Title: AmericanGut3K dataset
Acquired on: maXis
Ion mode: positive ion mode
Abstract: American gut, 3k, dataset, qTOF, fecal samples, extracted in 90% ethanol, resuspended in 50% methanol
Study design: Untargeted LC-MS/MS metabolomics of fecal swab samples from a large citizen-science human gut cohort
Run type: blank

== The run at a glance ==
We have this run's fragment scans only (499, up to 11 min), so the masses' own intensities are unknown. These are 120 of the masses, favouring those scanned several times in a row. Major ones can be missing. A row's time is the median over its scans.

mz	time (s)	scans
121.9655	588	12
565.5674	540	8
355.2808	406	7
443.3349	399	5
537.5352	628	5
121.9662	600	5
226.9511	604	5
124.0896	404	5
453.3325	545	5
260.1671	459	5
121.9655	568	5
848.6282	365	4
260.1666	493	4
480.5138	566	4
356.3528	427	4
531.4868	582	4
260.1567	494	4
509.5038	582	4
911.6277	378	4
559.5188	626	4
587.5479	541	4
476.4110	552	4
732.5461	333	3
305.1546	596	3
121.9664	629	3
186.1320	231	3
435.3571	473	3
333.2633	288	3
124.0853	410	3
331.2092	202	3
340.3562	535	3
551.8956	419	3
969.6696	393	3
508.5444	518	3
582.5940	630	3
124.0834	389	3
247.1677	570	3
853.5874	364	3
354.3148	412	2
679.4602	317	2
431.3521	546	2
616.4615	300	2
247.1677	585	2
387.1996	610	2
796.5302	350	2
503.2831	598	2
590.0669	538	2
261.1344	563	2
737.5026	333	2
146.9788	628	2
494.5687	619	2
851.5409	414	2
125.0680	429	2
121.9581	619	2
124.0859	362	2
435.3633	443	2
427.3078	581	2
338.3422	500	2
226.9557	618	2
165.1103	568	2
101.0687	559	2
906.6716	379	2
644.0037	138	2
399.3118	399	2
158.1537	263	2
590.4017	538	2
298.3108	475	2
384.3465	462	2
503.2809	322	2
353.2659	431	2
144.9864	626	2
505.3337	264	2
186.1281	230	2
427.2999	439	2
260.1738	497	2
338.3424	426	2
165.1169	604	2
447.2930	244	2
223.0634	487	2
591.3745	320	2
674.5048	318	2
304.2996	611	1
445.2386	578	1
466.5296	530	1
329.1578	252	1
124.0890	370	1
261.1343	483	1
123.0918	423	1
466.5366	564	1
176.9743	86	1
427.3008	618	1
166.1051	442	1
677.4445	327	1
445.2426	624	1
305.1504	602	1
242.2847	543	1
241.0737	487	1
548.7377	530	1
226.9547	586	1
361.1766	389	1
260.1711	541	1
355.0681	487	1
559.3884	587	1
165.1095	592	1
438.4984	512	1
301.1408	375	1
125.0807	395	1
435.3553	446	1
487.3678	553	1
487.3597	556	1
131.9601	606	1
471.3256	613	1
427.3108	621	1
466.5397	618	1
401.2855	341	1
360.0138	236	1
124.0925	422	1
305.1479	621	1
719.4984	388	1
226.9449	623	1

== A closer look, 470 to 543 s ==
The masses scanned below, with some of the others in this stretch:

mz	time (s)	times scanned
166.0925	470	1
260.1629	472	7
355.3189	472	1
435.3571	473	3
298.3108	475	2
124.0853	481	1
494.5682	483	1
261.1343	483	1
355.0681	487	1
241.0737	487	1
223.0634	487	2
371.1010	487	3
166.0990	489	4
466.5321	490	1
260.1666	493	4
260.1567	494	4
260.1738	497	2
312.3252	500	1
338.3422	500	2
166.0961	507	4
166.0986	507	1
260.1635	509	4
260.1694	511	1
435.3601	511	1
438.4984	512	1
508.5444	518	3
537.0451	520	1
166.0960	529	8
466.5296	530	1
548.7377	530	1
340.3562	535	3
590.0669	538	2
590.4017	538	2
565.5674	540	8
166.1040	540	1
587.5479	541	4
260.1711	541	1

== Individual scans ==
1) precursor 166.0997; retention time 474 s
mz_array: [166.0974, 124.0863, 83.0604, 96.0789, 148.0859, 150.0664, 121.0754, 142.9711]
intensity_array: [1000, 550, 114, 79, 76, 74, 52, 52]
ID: Ion C8H12N3O+, likely [M+H]+ of C8H11N3O; structure open.
Peak assignments: 83.0604 C4H7N2+; 121.0754 C7H9N2+; 124.0863 C6H10N3+; 148.0859 C8H10N3+; 150.0664 C7H8N3O+; 166.0974 C8H12N3O+ (precursor)
Ranked candidates for C8H11N3O [M+H]+: N-(2,4-diaminophenyl)acetamide, CC(=O)Nc1ccc(N)cc1N 6%; CC(=O)Nc1ccc(C)c(N)n1 (in silico) 5%; CC(=O)Nc1nc(N)ccc1C (in silico) 4%; CC(=O)Nc1cc(C)cc(N)n1 (in silico) 4%; something else 81%

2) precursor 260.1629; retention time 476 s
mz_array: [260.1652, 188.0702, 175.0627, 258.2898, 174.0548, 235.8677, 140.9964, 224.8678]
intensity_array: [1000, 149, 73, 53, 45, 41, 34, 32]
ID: [M+H]+ of C16H21NO2, probably 2-heptyl-3-hydroxy-4(1H)-Quinolone, CCCCCCCc1nc2ccccc2c(O)c1O.
Peak assignments: 174.0548 C10H8NO2+; 175.0627 C10H9NO2+•; 188.0702 C11H10NO2+; 260.1652 C16H22NO2+ (precursor)
Ranked candidates for C16H21NO2 [M+H]+: 2-heptyl-3-hydroxy-4(1H)-Quinolone, CCCCCCCc1nc2ccccc2c(O)c1O 71%; something else 29%

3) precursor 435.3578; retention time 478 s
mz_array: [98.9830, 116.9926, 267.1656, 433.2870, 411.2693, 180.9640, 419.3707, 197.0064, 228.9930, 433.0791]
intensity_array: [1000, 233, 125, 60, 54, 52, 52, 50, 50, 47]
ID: Likely Tris(2-ethylhexyl)phosphate, CCCCC(CC)COP(=O)(OCC(CC)CCCC)OCC(CC)CCCC or a close isomer (C24H51O4P, [M+H]+). Class: Organic phosphoric acids and derivatives. This scan alone may not settle the call.
Peak assignments: 98.9830 H4O4P+
Ranked candidates for C24H51O4P [M+H]+: Tris(2-ethylhexyl)phosphate, CCCCC(CC)COP(=O)(OCC(CC)CCCC)OCC(CC)CCCC 35%; something else 65%

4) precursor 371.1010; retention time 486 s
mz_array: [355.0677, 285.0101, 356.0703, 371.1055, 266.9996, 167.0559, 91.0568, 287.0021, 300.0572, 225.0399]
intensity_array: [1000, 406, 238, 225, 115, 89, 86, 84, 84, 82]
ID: Reads as siloxane background ion.

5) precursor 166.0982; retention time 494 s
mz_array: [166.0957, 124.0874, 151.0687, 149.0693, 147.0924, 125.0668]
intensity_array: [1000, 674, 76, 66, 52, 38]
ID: Best ion formula, uncertain: C8H12N3O+. This scan alone may not settle the call.
Peak assignments: 124.0874 C6H10N3+; 166.0957 C8H12N3O+ (precursor)
Ranked candidates for C8H11N3O [M+H]+: CC(=O)Nc1cnc(C)nc1C (in silico) 5%; N-(2,5-dimethylpyrimidin-4-yl)acetamide, CC(=O)Nc1nc(C)ncc1C (in silico) 4%; N-(4,6-dimethylpyrimidin-2-yl)acetamide, CC(=O)Nc1nc(C)cc(C)n1 4%; 1-(4,6-dimethyl-1,3,5-triazin-2-yl)propan-2-one, CC(=O)Cc1nc(C)nc(C)n1 4%; something else 83%

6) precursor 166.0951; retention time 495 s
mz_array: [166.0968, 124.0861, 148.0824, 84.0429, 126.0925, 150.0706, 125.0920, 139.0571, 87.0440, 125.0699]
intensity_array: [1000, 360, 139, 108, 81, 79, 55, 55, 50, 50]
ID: Small ions: 124.0861 C6H10N3+, 87.0440 C4H7O2+.

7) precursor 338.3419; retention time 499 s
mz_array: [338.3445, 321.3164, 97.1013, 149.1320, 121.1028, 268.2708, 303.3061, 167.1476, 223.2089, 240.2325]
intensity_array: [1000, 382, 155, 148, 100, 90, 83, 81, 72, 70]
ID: Neutral losses: NH3 to 321.3164. Ranked ion formulas (unconfirmed): C22H44NO+, score 0.65. The first would be C22H43NO as [M+H]+. Assuming C22H44NO+: assigned product ions: 321.3164 C22H41O+, 240.2325 C15H30NO+, 149.1320 C11H17+, 97.1013 C7H13+.

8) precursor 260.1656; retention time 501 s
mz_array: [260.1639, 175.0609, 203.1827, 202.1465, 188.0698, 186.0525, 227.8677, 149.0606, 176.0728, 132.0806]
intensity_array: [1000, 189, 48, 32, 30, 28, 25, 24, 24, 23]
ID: The ion is C16H22NO2+. This scan alone may not settle the call.

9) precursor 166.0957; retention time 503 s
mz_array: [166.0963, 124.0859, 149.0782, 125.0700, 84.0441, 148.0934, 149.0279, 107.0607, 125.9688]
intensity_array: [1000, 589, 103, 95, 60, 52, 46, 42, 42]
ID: Ion C8H12N3O+, likely [M+H]+ of C8H11N3O; structure open.
Peak assignments: 84.0441 C4H6NO+; 107.0607 C6H7N2+; 124.0859 C6H10N3+; 125.0700 C6H9N2O+; 166.0963 C8H12N3O+ (precursor)
Ranked candidates for C8H11N3O [M+H]+: CC(=O)Nc1ccc(C)c(N)n1 (in silico) 8%; CC(=O)Nc1cc(C)cc(N)n1 (in silico) 4%; CC(=O)Nc1nc(N)ccc1C (in silico) 3%; something else 85%

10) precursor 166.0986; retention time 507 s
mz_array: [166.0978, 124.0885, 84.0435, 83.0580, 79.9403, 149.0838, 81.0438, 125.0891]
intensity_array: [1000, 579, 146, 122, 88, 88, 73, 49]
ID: Ion C8H12N3O+, likely [M+H]+ of C8H11N3O; structure open.

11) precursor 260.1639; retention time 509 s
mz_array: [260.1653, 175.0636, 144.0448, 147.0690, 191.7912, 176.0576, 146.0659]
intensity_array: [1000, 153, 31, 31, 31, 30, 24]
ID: The ion is C16H22NO2+. This scan alone may not settle the call.

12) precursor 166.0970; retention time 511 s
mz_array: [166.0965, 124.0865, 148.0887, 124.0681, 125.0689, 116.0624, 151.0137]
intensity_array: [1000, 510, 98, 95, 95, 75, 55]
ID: Ion C8H12N3O+, likely [M+H]+ of C8H11N3O; structure open. This scan alone may not settle the call.
Peak assignments: 124.0865 C6H10N3+; 166.0965 C8H12N3O+ (precursor)

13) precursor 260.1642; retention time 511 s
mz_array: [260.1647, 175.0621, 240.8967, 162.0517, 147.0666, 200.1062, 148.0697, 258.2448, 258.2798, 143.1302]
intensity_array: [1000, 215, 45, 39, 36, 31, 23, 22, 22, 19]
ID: [M+H]+ of C16H21NO2; best candidate, uncertain: 2-heptyl-3-hydroxy-4(1H)-Quinolone, CCCCCCCc1nc2ccccc2c(O)c1O.
Peak assignments: 147.0666 C9H9NO+•; 175.0621 C10H9NO2+•; 200.1062 C13H14NO+; 260.1647 C16H22NO2+ (precursor)
Ranked candidates for C16H21NO2 [M+H]+: 2-heptyl-3-hydroxy-4(1H)-Quinolone, CCCCCCCc1nc2ccccc2c(O)c1O 65%; something else 35%

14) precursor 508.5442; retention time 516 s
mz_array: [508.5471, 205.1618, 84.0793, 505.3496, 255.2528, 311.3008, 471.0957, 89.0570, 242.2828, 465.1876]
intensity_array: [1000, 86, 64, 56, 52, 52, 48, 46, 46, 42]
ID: Best ion formula, uncertain: C34H70NO+. This scan alone may not settle the call.

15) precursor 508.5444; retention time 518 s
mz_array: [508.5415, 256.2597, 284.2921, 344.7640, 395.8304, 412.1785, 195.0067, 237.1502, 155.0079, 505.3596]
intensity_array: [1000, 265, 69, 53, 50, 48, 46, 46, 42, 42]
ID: Best ion formula, uncertain: C34H70NO+. This scan alone may not settle the call.

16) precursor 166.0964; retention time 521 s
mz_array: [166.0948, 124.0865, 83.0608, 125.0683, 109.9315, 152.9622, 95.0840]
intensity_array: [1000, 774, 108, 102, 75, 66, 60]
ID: Neutral losses: C2H2O to 124.0865. Small ions: 83.0608 C4H7N2+.

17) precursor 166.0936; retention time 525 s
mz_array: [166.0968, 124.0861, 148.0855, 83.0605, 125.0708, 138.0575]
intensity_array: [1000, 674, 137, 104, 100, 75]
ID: Small ions: 124.0861 C6H10N3+, 83.0605 C4H7N2+.

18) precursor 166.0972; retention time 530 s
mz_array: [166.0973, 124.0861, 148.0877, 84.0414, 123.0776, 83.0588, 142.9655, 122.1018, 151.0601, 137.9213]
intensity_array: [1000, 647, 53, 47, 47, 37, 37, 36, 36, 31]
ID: Ion C8H12N3O+, likely [M+H]+ of C8H11N3O; structure open. This scan alone may not settle the call.
Peak assignments: 124.0861 C6H10N3+; 166.0973 C8H12N3O+ (precursor)

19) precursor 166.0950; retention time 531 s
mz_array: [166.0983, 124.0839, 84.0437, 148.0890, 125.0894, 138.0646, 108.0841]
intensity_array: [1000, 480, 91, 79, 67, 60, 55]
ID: Neutral losses: C2H4 to 138.0646, C2H2O to 124.0839. Small ions: 84.0437 C4H6NO+. Often a marker: 84.0437 (glutamate or glutamine fragment); isomers are possible.

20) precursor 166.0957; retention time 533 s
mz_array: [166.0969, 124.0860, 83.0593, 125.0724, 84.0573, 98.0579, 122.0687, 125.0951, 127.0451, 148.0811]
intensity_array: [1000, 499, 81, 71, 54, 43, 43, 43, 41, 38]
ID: Neutral losses: C2H2O to 124.0860. Small ions: 124.0860 C6H10N3+.

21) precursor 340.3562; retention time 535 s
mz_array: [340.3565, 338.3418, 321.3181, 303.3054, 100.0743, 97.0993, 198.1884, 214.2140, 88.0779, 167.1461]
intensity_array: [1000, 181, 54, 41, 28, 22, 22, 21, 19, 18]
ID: The ion is C22H46NO+. This scan alone may not settle the call.

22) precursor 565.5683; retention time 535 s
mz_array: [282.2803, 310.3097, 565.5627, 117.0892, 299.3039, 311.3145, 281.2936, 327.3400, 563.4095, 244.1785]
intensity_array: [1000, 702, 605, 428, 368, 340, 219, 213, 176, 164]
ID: The ion is C36H73N2O2+. This scan alone may not settle the call.

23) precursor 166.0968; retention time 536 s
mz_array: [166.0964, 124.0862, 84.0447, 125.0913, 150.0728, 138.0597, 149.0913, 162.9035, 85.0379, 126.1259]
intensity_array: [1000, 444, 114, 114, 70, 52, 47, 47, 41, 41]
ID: Ion C8H12N3O+, likely [M+H]+ of C8H11N3O; structure open. Class: Organonitrogen compounds. This scan alone may not settle the call.
Peak assignments: 84.0447 C4H6NO+; 124.0862 C6H10N3+; 166.0964 C8H12N3O+ (precursor)

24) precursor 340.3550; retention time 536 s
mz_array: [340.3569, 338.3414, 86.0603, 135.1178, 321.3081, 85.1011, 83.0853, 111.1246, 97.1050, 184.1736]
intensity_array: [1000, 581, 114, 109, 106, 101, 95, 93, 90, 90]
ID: Best ion formula, uncertain: C22H46NO+. This scan alone may not settle the call.

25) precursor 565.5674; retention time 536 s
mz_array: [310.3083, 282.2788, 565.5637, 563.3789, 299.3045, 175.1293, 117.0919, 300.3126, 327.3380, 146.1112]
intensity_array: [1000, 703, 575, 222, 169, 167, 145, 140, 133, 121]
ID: Best ion formula, uncertain: C36H73N2O2+.
Peak assignments: 282.2788 C18H36NO+; 299.3045 C18H39N2O+; 310.3083 C20H40NO+; 327.3380 C20H43N2O+; 565.5637 C36H73N2O2+ (precursor)
Ranked candidates for C36H72N2O2 [M+H]+: N-[2-(hexadecanoylamino)ethyl]octadecanamide, CCCCCCCCCCCCCCCCCC(=O)NCCNC(=O)CCCCCCCCCCCCCCC 29%; N-[4-(hexadecanoylamino)butyl]hexadecanamide, CCCCCCCCCCCCCCCC(=O)NCCCCNC(=O)CCCCCCCCCCCCCCC 9%; something else 62%

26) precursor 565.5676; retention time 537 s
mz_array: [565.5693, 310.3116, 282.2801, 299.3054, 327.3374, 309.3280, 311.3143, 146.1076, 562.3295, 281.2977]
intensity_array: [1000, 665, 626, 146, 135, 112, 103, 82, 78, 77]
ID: Likely N-[2-(hexadecanoylamino)ethyl]octadecanamide, CCCCCCCCCCCCCCCCCC(=O)NCCNC(=O)CCCCCCCCCCCCCCC or a close isomer (C36H72N2O2, [M+H]+). Class: Fatty Acyls. This scan alone may not settle the call.
Peak assignments: 282.2801 C18H36NO+; 299.3054 C18H39N2O+; 310.3116 C20H40NO+; 327.3374 C20H43N2O+; 565.5693 C36H73N2O2+ (precursor)

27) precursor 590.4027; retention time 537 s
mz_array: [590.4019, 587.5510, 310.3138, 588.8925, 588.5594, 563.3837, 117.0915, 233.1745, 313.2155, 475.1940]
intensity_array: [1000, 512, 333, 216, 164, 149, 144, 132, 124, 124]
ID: Best ion formula, uncertain: C32H57NNaO7+. Another ion of the same compound would help confirm this.

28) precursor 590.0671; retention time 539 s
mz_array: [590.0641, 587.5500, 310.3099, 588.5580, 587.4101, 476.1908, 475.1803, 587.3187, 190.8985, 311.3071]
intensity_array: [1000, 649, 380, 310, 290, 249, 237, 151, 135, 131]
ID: Reads as inorganic or metal-containing ion. This scan alone may not settle the call.

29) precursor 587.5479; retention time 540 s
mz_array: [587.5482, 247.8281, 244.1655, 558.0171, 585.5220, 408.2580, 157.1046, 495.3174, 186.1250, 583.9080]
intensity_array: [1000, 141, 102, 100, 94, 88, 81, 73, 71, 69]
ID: Elutes with scan 26, and together they fit one molecule, C36H72N2O2, as [M+H]+ there and [M+Na]+ here. So this ion is probably C36H72N2NaO2+.

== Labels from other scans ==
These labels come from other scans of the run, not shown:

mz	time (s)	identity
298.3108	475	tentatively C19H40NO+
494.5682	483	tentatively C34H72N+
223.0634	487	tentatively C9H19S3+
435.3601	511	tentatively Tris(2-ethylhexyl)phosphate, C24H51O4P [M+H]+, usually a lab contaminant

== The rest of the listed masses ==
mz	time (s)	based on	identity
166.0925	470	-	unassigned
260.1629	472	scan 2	likely 2-heptyl-3-hydroxy-4(1H)-Quinolone, C16H21NO2 [M+H]+
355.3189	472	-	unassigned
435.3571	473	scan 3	likely Tris(2-ethylhexyl)phosphate or an isomer, C24H51O4P [M+H]+, usually a lab contaminant
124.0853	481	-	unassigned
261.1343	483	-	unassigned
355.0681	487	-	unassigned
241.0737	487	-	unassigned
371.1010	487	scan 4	probably a siloxane background ion
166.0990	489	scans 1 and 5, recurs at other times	probably C8H11N3O [M+H]+ (perhaps background, or a peak's tail)
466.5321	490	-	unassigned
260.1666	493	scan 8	probably C16H22NO2+
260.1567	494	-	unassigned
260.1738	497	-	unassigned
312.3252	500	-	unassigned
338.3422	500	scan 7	unassigned
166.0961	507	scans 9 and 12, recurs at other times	probably C8H11N3O [M+H]+ (perhaps background, or a peak's tail)
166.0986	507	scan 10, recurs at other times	probably C8H11N3O [M+H]+ (perhaps background, or a peak's tail)
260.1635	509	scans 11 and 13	tentatively 2-heptyl-3-hydroxy-4(1H)-Quinolone, C16H21NO2 [M+H]+
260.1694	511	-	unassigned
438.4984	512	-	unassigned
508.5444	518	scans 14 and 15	tentatively C34H70NO+
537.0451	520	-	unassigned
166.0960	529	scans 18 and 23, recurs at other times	probably C8H11N3O [M+H]+ (perhaps background, or a peak's tail)
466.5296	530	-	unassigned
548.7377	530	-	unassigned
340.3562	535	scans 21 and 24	probably C22H46NO+
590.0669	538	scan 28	probably an inorganic or metal-containing ion
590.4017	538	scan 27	tentatively C32H57NNaO7+
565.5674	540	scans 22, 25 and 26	likely N-[2-(hexadecanoylamino)ethyl]octadecanamide or an isomer, C36H72N2O2 [M+H]+, usually a lab contaminant
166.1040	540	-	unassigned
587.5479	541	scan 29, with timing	probably [M+Na]+ of the molecule that gives 565.5674 (likely N-[2-(hexadecanoylamino)ethyl]octadecanamide or an isomer), usually a lab contaminant
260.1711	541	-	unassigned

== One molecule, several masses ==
- At 540 s, 2 masses probably come from one molecule, likely N-[2-(hexadecanoylamino)ethyl]octadecanamide or an isomer (C36H72N2O2), usually a lab contaminant: 565.5674 [M+H]+ and 587.5479 [M+Na]+.